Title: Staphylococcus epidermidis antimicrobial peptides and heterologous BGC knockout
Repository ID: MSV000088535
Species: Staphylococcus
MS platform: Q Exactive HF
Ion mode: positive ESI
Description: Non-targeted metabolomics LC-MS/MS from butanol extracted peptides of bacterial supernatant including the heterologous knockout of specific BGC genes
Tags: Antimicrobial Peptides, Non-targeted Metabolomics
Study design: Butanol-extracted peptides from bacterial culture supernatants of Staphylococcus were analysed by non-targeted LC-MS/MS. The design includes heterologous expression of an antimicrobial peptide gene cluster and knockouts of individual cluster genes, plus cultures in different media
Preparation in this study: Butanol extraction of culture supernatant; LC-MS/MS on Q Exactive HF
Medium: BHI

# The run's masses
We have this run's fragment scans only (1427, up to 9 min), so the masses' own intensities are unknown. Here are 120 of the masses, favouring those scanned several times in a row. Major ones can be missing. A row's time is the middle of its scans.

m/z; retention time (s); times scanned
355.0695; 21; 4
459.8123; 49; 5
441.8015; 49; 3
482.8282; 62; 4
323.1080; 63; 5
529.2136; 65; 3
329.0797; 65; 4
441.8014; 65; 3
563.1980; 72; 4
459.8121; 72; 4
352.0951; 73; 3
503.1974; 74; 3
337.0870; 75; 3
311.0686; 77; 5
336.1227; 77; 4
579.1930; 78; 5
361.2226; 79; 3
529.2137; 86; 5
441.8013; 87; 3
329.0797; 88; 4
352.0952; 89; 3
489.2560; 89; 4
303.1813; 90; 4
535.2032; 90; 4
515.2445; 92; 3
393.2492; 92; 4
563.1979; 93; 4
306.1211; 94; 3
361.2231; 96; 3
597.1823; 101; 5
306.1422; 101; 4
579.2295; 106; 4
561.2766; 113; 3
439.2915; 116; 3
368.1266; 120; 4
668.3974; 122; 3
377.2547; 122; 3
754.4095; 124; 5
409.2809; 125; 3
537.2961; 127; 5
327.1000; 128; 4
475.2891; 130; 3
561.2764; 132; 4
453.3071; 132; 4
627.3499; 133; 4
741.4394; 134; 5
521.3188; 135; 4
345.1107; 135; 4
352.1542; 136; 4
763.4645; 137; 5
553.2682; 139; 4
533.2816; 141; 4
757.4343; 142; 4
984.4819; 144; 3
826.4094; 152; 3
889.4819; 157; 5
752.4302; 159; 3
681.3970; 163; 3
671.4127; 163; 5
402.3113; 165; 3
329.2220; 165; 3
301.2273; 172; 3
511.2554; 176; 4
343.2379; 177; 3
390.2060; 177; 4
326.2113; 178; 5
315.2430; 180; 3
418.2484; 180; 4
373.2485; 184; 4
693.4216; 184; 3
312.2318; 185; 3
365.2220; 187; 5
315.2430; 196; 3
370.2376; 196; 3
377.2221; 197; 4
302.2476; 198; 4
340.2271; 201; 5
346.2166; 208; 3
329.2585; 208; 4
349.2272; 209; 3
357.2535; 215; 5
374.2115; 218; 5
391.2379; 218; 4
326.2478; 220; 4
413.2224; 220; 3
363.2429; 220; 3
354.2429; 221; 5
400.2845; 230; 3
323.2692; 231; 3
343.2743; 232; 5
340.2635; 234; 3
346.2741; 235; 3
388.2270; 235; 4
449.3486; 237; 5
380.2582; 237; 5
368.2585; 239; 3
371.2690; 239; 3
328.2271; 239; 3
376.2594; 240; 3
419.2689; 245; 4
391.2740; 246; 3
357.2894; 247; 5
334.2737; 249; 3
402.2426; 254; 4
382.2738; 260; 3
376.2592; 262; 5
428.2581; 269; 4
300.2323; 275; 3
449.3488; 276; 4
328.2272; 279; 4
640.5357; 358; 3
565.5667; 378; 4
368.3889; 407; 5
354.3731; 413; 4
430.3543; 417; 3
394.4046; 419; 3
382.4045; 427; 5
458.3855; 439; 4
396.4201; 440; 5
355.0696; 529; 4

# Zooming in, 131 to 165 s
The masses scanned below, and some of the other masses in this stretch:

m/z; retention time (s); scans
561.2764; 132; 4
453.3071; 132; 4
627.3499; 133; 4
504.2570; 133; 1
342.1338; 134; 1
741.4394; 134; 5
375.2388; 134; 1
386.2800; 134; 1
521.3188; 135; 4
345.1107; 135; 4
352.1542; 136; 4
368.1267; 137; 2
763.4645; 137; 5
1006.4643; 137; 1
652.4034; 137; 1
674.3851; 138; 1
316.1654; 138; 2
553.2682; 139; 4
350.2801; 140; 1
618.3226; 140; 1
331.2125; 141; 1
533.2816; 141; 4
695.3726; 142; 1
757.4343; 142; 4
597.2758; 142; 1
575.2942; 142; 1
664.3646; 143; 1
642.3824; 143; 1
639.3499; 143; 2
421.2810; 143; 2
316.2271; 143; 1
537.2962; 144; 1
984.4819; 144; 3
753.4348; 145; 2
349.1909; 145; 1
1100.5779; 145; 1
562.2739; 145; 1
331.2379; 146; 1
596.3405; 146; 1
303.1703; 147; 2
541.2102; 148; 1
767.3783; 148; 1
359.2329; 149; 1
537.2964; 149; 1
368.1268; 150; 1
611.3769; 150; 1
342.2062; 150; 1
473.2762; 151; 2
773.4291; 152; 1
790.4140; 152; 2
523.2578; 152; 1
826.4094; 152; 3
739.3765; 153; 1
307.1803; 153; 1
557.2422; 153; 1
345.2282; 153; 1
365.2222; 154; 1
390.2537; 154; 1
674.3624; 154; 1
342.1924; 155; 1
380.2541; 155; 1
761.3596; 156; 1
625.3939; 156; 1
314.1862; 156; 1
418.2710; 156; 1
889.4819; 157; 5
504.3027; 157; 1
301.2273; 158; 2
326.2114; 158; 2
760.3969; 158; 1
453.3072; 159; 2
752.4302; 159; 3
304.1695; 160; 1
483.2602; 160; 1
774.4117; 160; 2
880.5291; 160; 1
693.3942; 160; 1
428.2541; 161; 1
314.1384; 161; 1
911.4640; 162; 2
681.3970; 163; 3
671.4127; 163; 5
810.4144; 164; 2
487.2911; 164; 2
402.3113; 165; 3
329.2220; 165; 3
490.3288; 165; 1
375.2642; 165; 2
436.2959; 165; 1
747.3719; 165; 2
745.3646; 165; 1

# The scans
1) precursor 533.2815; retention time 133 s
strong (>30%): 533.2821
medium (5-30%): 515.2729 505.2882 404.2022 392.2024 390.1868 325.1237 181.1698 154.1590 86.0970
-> Mass differences fit H2O to 515.2729, CO to 505.2882. Small ions: 154.1590 C10H20N+, 86.0970 C5H12N+. No confident formula. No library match.

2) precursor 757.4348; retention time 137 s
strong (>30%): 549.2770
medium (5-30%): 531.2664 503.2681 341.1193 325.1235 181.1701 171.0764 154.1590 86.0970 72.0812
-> Small ions: 171.0764 C7H11N2O3+, 154.1590 C10H20N+, 86.0970 C5H12N+, 72.0812 C4H10N+. No confident formula. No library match.

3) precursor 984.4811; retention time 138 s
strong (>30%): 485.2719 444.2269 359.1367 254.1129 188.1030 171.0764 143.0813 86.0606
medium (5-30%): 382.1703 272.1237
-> Small ions: 171.0764 C7H11N2O3+, 86.0606 C4H8NO+. No confident formula. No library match.

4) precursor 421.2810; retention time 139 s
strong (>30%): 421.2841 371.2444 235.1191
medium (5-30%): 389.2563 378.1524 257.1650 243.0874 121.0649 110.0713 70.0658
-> C22H37N4O4+; most likely C22H36N4O4 as [M+H]+. No structure assigned. Estimated probability 0.72.
Peaks:
70.0658: C4H8N+
110.0713: C5H8N3+
121.0649: C8H9O+
235.1191: C11H15N4O2+
257.1650: C16H21N2O+
371.2444: C21H31N4O2+
389.2563: C21H33N4O3+ (loss of CH4O)
421.2841: C22H37N4O4+ precursor

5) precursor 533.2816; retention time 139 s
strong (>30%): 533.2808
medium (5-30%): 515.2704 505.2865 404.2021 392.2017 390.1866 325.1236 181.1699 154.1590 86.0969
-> Small ions: 154.1590 C10H20N+, 86.0969 C5H12N+. No confident formula. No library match.

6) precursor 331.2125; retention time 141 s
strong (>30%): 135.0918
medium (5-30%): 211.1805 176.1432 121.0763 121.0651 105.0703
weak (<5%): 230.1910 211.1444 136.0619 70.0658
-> Ranked ion formulas (unconfirmed): C18H27N4O2+, score 0.71. If right, neutral C18H26N4O2, [M+H]+. Under C18H27N4O2+: assigned ions: 211.1805 C12H23N2O+, 176.1432 C12H18N+, 135.0918 C8H11N2+, 121.0763 C7H9N2+, 121.0651 C8H9O+, 105.0703 C8H9+. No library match.

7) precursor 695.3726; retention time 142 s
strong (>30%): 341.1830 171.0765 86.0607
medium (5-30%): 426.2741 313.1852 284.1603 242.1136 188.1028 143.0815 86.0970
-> Small ions: 171.0765 C7H11N2O3+, 143.0815 C6H11N2O2+, 86.0970 C5H12N+, 86.0607 C4H8NO+. No confident formula. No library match.

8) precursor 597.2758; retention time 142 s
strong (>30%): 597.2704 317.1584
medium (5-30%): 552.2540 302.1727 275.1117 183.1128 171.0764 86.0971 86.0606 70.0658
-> Small ions: 171.0764 C7H11N2O3+, 86.0971 C5H12N+, 86.0606 C4H8NO+. No confident formula. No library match.

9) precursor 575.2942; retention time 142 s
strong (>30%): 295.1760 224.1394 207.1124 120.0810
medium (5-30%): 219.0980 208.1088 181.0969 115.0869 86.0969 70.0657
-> Small ions: 120.0810 C8H10N+, 115.0869 C5H11N2O+, 86.0969 C5H12N+, 70.0657 C4H8N+. No confident formula. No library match.

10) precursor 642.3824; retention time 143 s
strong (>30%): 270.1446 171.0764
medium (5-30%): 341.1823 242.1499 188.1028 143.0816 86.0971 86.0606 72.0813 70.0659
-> Ion formula probably C29H52N7O9+. Estimated probability 0.57.
Peaks:
70.0659: C4H8N+
72.0813: C4H10N+
86.0606: C4H8NO+
86.0971: C5H12N+
143.0816: C6H11N2O2+
171.0764: C7H11N2O3+
188.1028: C7H14N3O3+
242.1499: C11H20N3O3+
270.1446: C10H18N6O3+•

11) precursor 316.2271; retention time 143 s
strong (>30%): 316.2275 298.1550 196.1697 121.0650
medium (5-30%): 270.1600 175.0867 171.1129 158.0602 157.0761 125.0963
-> C20H30NO2+; most likely C20H29NO2 as [M+H]+. No structure assigned. Estimated probability 0.89.
Peaks:
121.0650: C8H9O+
125.0963: C8H13O+
158.0602: C10H8NO+
196.1697: C12H22NO+
316.2275: C20H30NO2+ precursor

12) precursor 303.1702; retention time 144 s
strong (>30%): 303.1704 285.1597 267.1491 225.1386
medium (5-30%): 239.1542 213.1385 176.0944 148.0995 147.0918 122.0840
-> C17H23N2O3+; most likely C17H22N2O3 as [M+H]+. No structure assigned. Estimated probability 0.98.
Peaks:
122.0840: C7H10N2+•
147.0918: C9H11N2+
148.0995: C9H12N2+•
176.0944: C10H12N2O+•
213.1385: C14H17N2+ (loss of C3H6O3)
225.1386: C15H17N2+ (loss of C2H6O3)
239.1542: C16H19N2+ (loss of CH2O2 + H2O)
267.1491: C17H19N2O+ (loss of 2 H2O)
285.1597: C17H21N2O2+ (loss of H2O)
303.1704: C17H23N2O3+ precursor

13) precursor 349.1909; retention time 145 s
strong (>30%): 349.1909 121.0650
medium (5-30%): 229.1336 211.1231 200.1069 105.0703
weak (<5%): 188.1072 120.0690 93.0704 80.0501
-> C22H25N2O2+; most likely C22H24N2O2 as [M+H]+. No structure assigned. Estimated probability 0.91.
Peaks:
80.0501: C5H6N+
93.0704: C7H9+
105.0703: C8H9+
121.0650: C8H9O+
188.1072: C12H14NO+
200.1069: C13H14NO+
211.1231: C14H15N2+
229.1336: C14H17N2O+
349.1909: C22H25N2O2+ precursor

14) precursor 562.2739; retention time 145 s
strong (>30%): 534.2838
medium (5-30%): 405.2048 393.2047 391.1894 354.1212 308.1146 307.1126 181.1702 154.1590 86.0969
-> Small ions: 154.1590 C10H20N+, 86.0969 C5H12N+. No confident formula. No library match.

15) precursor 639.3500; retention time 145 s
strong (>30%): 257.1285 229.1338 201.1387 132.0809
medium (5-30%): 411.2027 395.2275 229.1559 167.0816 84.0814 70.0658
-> C33H47N6O7+; most likely C33H46N6O7 as [M+H]+. No structure assigned. Estimated probability 0.97.
Peaks:
70.0658: C4H8N+
84.0814: C5H10N+
132.0809: C9H10N+
167.0816: C8H11N2O2+
201.1387: C13H17N2+
229.1338: C14H17N2O+
229.1559: C11H21N2O3+
257.1285: C15H17N2O2+
411.2027: C22H27N4O4+

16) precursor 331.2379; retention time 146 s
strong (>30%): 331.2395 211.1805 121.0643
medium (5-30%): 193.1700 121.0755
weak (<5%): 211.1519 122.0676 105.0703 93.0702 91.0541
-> C20H31N2O2+; most likely C20H30N2O2 as [M+H]+. No structure assigned. Estimated probability 0.81.
Peaks:
93.0702: C7H9+
105.0703: C8H9+
121.0643: C8H9O+
121.0755: C7H9N2+
193.1700: C12H21N2+
211.1805: C12H23N2O+
331.2395: C20H31N2O2+ precursor

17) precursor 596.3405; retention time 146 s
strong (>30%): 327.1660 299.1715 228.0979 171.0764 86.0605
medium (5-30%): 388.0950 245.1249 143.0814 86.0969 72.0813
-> C27H46N7O8+; most likely C27H45N7O8 as [M+H]+. No structure assigned. Estimated probability 0.98.
Peaks:
72.0813: C4H10N+
86.0605: C4H8NO+
86.0969: C5H12N+
143.0814: C6H11N2O2+
171.0764: C7H11N2O3+
228.0979: C9H14N3O4+
245.1249: C9H17N4O4+
327.1660: C12H21N7O4+•

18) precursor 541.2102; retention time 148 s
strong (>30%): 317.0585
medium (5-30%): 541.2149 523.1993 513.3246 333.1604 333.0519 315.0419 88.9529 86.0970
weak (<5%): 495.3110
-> Small ions: 86.0970 C5H12N+. Ranked ion formulas (unconfirmed): C28H34N2O7P+, score 0.08. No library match.

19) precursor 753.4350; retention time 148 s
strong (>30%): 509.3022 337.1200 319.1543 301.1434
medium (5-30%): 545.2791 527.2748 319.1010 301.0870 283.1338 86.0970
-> Small ions: 86.0970 C5H12N+. No confident formula. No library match.

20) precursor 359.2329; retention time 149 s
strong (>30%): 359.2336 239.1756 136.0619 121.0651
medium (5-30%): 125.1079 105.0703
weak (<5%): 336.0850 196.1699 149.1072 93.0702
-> Ion formula probably C21H31N2O3+. Estimated probability 0.58.
Peaks:
93.0702: C7H9+
105.0703: C8H9+
121.0651: C8H9O+
125.1079: C7H13N2+
149.1072: C9H13N2+
196.1699: C12H22NO+
239.1756: C13H23N2O2+
359.2336: C21H31N2O3+ precursor

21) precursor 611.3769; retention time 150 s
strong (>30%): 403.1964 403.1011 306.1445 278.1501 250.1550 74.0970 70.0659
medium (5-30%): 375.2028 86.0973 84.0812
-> Small ions: 84.0812 C5H10N+, 74.0970 C4H12N+. No confident formula. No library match.

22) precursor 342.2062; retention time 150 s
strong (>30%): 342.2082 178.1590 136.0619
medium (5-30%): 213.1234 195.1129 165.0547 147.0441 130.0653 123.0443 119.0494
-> The ion is C21H28NO3+. Estimated probability 0.98.
Peaks:
119.0494: C8H7O+
123.0443: C7H7O2+
130.0653: C9H8N+
147.0441: C9H7O2+
165.0547: C9H9O3+
178.1590: C12H20N+
342.2082: C21H28NO3+ precursor

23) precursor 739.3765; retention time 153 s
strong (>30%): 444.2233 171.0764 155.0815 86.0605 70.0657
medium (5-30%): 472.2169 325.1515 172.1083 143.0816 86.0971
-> Small ions: 172.1083 C7H14N3O2+, 171.0764 C7H11N2O3+, 155.0815 C7H11N2O2+, 143.0816 C6H11N2O2+, 86.0971 C5H12N+, 86.0605 C4H8NO+, 70.0657 C4H8N+. No confident formula. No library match.

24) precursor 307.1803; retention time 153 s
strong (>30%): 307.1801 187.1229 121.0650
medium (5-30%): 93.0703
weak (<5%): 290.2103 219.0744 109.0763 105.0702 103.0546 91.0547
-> The ion is C20H23N2O+. Estimated probability 0.99.
Peaks:
91.0547: C7H7+
93.0703: C7H9+
121.0650: C8H9O+
187.1229: C12H15N2+
307.1801: C20H23N2O+ precursor

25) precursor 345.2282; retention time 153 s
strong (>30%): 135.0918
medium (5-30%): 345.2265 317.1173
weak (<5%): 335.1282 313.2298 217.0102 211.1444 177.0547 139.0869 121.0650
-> Small ions: 135.0918 C8H11N2+. Ranked ion formulas (unconfirmed): C19H29N4O2+, score 0.50. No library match.

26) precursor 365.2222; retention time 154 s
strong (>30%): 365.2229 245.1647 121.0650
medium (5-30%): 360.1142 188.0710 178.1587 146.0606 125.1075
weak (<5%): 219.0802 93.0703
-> C23H29N2O2+; most likely C23H28N2O2 as [M+H]+. No structure assigned. Estimated probability 0.82.
Peaks:
93.0703: C7H9+
121.0650: C8H9O+
125.1075: C7H13N2+
146.0606: C9H8NO+
178.1587: C12H20N+
188.0710: C11H10NO2+
219.0802: C16H11O+
245.1647: C15H21N2O+
365.2229: C23H29N2O2+ precursor

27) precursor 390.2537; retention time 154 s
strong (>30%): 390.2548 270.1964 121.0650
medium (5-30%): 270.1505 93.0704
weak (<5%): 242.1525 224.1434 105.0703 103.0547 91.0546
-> Ion formula probably C25H32N3O+. Estimated probability 0.68.
Peaks:
93.0704: C7H9+
103.0547: C8H7+
121.0650: C8H9O+
270.1964: C17H24N3+
390.2548: C25H32N3O+ precursor

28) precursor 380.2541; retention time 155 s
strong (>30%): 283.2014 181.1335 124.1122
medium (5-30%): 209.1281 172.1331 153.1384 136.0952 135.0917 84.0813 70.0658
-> C20H34N3O4+; most likely C20H33N3O4 as [M+H]+. No structure assigned. Estimated probability 0.84.
Peaks:
70.0658: C4H8N+
84.0813: C5H10N+
124.1122: C8H14N+
135.0917: C8H11N2+
153.1384: C9H17N2+
172.1331: C9H18NO2+
181.1335: C10H17N2O+
209.1281: C11H17N2O2+
283.2014: C15H27N2O3+ (loss of C5H7NO)

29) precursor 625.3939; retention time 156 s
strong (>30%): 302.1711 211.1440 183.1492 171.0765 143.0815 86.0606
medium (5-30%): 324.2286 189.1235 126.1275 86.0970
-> Small ions: 171.0765 C7H11N2O3+, 143.0815 C6H11N2O2+, 86.0970 C5H12N+, 86.0606 C4H8NO+. No confident formula. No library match.

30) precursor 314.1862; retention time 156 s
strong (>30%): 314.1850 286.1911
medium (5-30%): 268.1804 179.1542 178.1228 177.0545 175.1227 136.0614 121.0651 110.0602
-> Mass differences fit CO to 286.1911, CH2O2 to 268.1804. Small ions: 121.0651 C8H9O+, 110.0602 C6H8NO+. No confident formula. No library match.

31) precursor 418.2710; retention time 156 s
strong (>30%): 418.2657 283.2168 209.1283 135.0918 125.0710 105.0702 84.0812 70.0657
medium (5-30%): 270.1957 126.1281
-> Small ions: 135.0918 C8H11N2+, 126.1281 C8H16N+, 125.0710 C6H9N2O+, 105.0702 C8H9+, 84.0812 C5H10N+, 70.0657 C4H8N+. No confident formula. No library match.

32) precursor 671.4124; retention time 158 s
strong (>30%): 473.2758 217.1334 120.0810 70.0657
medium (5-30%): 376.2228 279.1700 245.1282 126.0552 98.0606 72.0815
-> [M+H]+ of C35H54N6O7; a weak lead is CC(C)CC(NC(=O)C(Cc1ccccc1)NC(=O)C1CCCN1C(=O)C1CCCN1C(=O)C(NC(=O)C(N)C(C)C)C(C)C)C(=O)O or something close to it. Estimated probability 0.61. Likely class: Polypeptides.
Peaks:
70.0657: C4H8N+
72.0815: C4H10N+
98.0606: C5H8NO+
120.0810: C8H10N+
126.0552: C6H8NO2+
217.1334: C13H17N2O+
245.1282: C14H17N2O2+
279.1700: C13H21N5O2+•
376.2228: C18H28N6O3+•
473.2758: C25H37N4O5+

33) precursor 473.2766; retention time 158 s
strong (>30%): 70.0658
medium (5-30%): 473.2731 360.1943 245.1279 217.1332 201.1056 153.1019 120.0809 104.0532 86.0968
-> C25H37N4O5+; most likely C25H36N4O5 as [M+H]+. No structure assigned. Estimated probability 0.92. Likely class: Polypeptides.
Peaks:
70.0658: C4H8N+
86.0968: C5H12N+
120.0809: C8H10N+
153.1019: C8H13N2O+
217.1332: C13H17N2O+
360.1943: C21H28O5+•
473.2731: C25H37N4O5+ precursor
Candidates for C25H36N4O5 [M+H]+, with the chance of each:
0.16 CC(C)CC(NC(=O)C(Cc1ccccc1)NC(=O)C1CCCN1C(=O)C1CCCN1)C(=O)O (in silico)
0.07 CCC(C)C(NC(=O)C(Cc1ccccc1)NC(=O)C1CCCN1C(=O)C1CCCN1)C(=O)O (in silico)
0.77 not listed

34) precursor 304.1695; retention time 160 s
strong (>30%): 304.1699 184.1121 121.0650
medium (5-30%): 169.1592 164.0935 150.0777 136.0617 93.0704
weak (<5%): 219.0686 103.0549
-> Best formula C21H21NO as [M+H]+; not identified further.
Peaks:
93.0704: C7H9+
121.0650: C8H9O+
184.1121: C13H14N+
304.1699: C21H22NO+ precursor

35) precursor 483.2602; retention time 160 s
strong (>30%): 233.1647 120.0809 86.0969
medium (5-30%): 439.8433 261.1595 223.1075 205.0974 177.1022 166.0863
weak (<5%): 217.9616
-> C26H35N4O5+; most likely C26H34N4O5 as [M+H]+. No structure assigned. Estimated probability 0.99.
Peaks:
86.0969: C5H12N+
120.0809: C8H10N+
166.0863: C9H12NO2+
177.1022: C10H13N2O+
205.0974: C11H13N2O2+
223.1075: C11H15N2O3+
233.1647: C14H21N2O+
261.1595: C15H21N2O2+
Candidates for C26H34N4O5 [M+H]+, with the chance of each:
0.12 CC(C)CC(N)C(=O)NC(Cc1ccccc1)C(=O)NCC(=O)NC(Cc1ccccc1)C(=O)O (in silico)
0.03 CC(C)CC(NC(=O)C(N)Cc1ccccc1)C(=O)NCC(=O)NC(Cc1ccccc1)C(=O)O (in silico)
0.85 not listed

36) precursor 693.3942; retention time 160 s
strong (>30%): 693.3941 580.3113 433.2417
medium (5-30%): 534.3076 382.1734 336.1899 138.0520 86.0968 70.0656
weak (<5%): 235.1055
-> Appears at about the same time as scan 32, and together they fit one molecule, C35H54N6O7, as [M+H]+ there and [M+Na]+ here. The ion is then C35H54N6NaO7+.
Peaks:
70.0656: C4H8N+
86.0968: C5H12N+
235.1055: C10H16N2NaO3+
336.1899: C15H27N3NaO4+
382.1734: C16H24N5O6+
433.2417: C17H33N6O7+
580.3113: C29H43N5NaO6+
693.3941: C35H54N6NaO7+ precursor
Candidates for C35H54N6O7 [M+Na]+, with the chance of each:
0.45 CC(C)CC(NC(=O)C(Cc1ccccc1)NC(=O)C1CCCN1C(=O)C1CCCN1C(=O)C(NC(=O)C(N)C(C)C)C(C)C)C(=O)O
0.05 CCC(C)C(NC(=O)C(Cc1ccccc1)NC(=O)C1CCCN1C(=O)C1CCCN1C(=O)C(NC(=O)C(N)C(C)C)C(C)C)C(=O)O (in silico)
0.50 not listed

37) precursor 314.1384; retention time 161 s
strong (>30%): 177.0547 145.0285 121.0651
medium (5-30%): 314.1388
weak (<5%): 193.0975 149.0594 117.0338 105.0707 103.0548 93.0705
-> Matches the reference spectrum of feruloyltyramine. Formula C18H19NO4, ion [M+H]+, structure c1cc(CCNC(=O)C=Cc2ccc(O)c(OC)c2)ccc1O.
Peaks:
93.0705: C7H9+
103.0548: C8H7+
117.0338: C8H5O+
121.0651: C8H9O+ (*CCc1ccc(O)cc1)
145.0285: C9H5O2+
149.0594: C9H9O2+ (*C=Cc1ccc(O)c(OC)c1)
177.0547: C10H9O3+ feruloyl acylium
314.1388: C18H20NO4+ precursor

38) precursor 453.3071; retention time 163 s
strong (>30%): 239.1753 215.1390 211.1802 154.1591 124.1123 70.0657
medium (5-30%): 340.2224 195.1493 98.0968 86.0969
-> C23H41N4O5+; most likely C23H40N4O5 as [M+H]+. No structure assigned. Estimated probability 0.91.
Peaks:
70.0657: C4H8N+
86.0969: C5H12N+
98.0968: C6H12N+
124.1123: C8H14N+
154.1591: C10H20N+
195.1493: C11H19N2O+
211.1802: C12H23N2O+
215.1390: C10H19N2O3+
239.1753: C13H23N2O2+

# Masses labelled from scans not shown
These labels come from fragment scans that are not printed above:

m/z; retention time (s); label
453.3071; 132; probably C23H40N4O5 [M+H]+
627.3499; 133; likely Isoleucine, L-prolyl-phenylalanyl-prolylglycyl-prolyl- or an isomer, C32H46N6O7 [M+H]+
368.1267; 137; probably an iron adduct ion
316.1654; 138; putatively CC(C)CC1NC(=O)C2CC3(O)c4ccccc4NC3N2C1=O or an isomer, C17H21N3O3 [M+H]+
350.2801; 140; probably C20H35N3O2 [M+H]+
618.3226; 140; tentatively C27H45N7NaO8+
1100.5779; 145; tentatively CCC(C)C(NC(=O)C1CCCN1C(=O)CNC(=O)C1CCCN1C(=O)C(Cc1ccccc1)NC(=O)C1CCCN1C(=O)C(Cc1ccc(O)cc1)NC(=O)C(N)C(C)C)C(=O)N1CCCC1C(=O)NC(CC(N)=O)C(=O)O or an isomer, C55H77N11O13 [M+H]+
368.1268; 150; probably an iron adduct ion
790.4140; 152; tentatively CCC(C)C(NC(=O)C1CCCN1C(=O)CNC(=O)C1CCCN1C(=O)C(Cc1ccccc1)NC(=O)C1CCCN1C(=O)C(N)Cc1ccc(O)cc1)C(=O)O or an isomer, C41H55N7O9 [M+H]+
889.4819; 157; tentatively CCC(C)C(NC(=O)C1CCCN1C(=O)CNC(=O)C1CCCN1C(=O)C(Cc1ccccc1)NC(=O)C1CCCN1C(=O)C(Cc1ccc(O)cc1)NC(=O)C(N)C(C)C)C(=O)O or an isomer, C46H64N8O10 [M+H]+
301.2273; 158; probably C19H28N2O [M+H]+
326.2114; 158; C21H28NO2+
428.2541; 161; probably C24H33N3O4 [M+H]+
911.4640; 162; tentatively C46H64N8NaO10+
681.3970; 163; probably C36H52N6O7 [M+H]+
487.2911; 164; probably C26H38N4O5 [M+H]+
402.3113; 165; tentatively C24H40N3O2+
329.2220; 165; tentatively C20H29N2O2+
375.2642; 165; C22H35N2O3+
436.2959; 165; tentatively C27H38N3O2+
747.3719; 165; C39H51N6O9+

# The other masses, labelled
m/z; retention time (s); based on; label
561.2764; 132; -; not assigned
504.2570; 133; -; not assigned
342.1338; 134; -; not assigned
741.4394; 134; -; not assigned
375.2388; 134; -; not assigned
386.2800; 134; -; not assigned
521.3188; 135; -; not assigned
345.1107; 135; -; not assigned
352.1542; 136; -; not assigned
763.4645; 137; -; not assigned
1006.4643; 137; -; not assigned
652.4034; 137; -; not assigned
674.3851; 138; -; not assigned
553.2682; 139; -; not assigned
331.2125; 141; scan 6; not assigned
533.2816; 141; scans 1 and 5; not assigned
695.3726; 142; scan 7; not assigned
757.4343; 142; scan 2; not assigned
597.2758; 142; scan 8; not assigned
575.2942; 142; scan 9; not assigned
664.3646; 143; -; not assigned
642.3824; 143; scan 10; tentatively C29H52N7O9+
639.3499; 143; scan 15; probably C33H46N6O7 [M+H]+
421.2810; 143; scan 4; probably C22H36N4O4 [M+H]+
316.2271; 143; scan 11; probably C20H29NO2 [M+H]+
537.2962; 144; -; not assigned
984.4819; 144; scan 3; not assigned
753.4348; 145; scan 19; not assigned
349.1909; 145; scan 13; probably C22H24N2O2 [M+H]+
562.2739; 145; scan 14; not assigned
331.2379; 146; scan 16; probably C20H30N2O2 [M+H]+
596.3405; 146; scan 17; probably C27H45N7O8 [M+H]+
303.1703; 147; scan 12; probably C17H22N2O3 [M+H]+
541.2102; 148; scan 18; not assigned
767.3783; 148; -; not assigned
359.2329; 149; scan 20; tentatively C21H31N2O3+
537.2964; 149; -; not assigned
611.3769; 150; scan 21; not assigned
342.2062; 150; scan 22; C21H28NO3+
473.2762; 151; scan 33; probably C25H36N4O5 [M+H]+
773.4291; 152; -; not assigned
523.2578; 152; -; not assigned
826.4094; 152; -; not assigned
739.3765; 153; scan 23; not assigned
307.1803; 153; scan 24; C20H23N2O+
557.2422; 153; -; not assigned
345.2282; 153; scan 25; not assigned
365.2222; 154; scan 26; probably C23H28N2O2 [M+H]+
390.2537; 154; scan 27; tentatively C25H32N3O+
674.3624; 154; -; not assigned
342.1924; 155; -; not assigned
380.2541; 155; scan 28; probably C20H33N3O4 [M+H]+
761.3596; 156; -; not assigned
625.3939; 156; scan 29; not assigned
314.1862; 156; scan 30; not assigned
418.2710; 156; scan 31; not assigned
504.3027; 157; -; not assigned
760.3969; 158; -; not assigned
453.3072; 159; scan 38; probably C23H40N4O5 [M+H]+
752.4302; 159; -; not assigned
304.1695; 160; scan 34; probably C21H21NO [M+H]+
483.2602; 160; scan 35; probably C26H34N4O5 [M+H]+
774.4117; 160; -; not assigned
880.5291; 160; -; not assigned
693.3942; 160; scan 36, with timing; probably [M+Na]+ of the molecule that gives 671.4127 (C35H54N6O7)
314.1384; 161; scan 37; putatively feruloyltyramine, C18H19NO4 [M+H]+
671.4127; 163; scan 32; tentatively CC(C)CC(NC(=O)C(Cc1ccccc1)NC(=O)C1CCCN1C(=O)C1CCCN1C(=O)C(NC(=O)C(N)C(C)C)C(C)C)C(=O)O or an isomer, C35H54N6O7 [M+H]+
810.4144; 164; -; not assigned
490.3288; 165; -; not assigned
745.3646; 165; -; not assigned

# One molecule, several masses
- At 163 s, 2 masses probably come from one molecule, tentatively CC(C)CC(NC(=O)C(Cc1ccccc1)NC(=O)C1CCCN1C(=O)C1CCCN1C(=O)C(NC(=O)C(N)C(C)C)C(C)C)C(=O)O or an isomer (C35H54N6O7): 671.4127 [M+H]+ and 693.3942 [M+Na]+.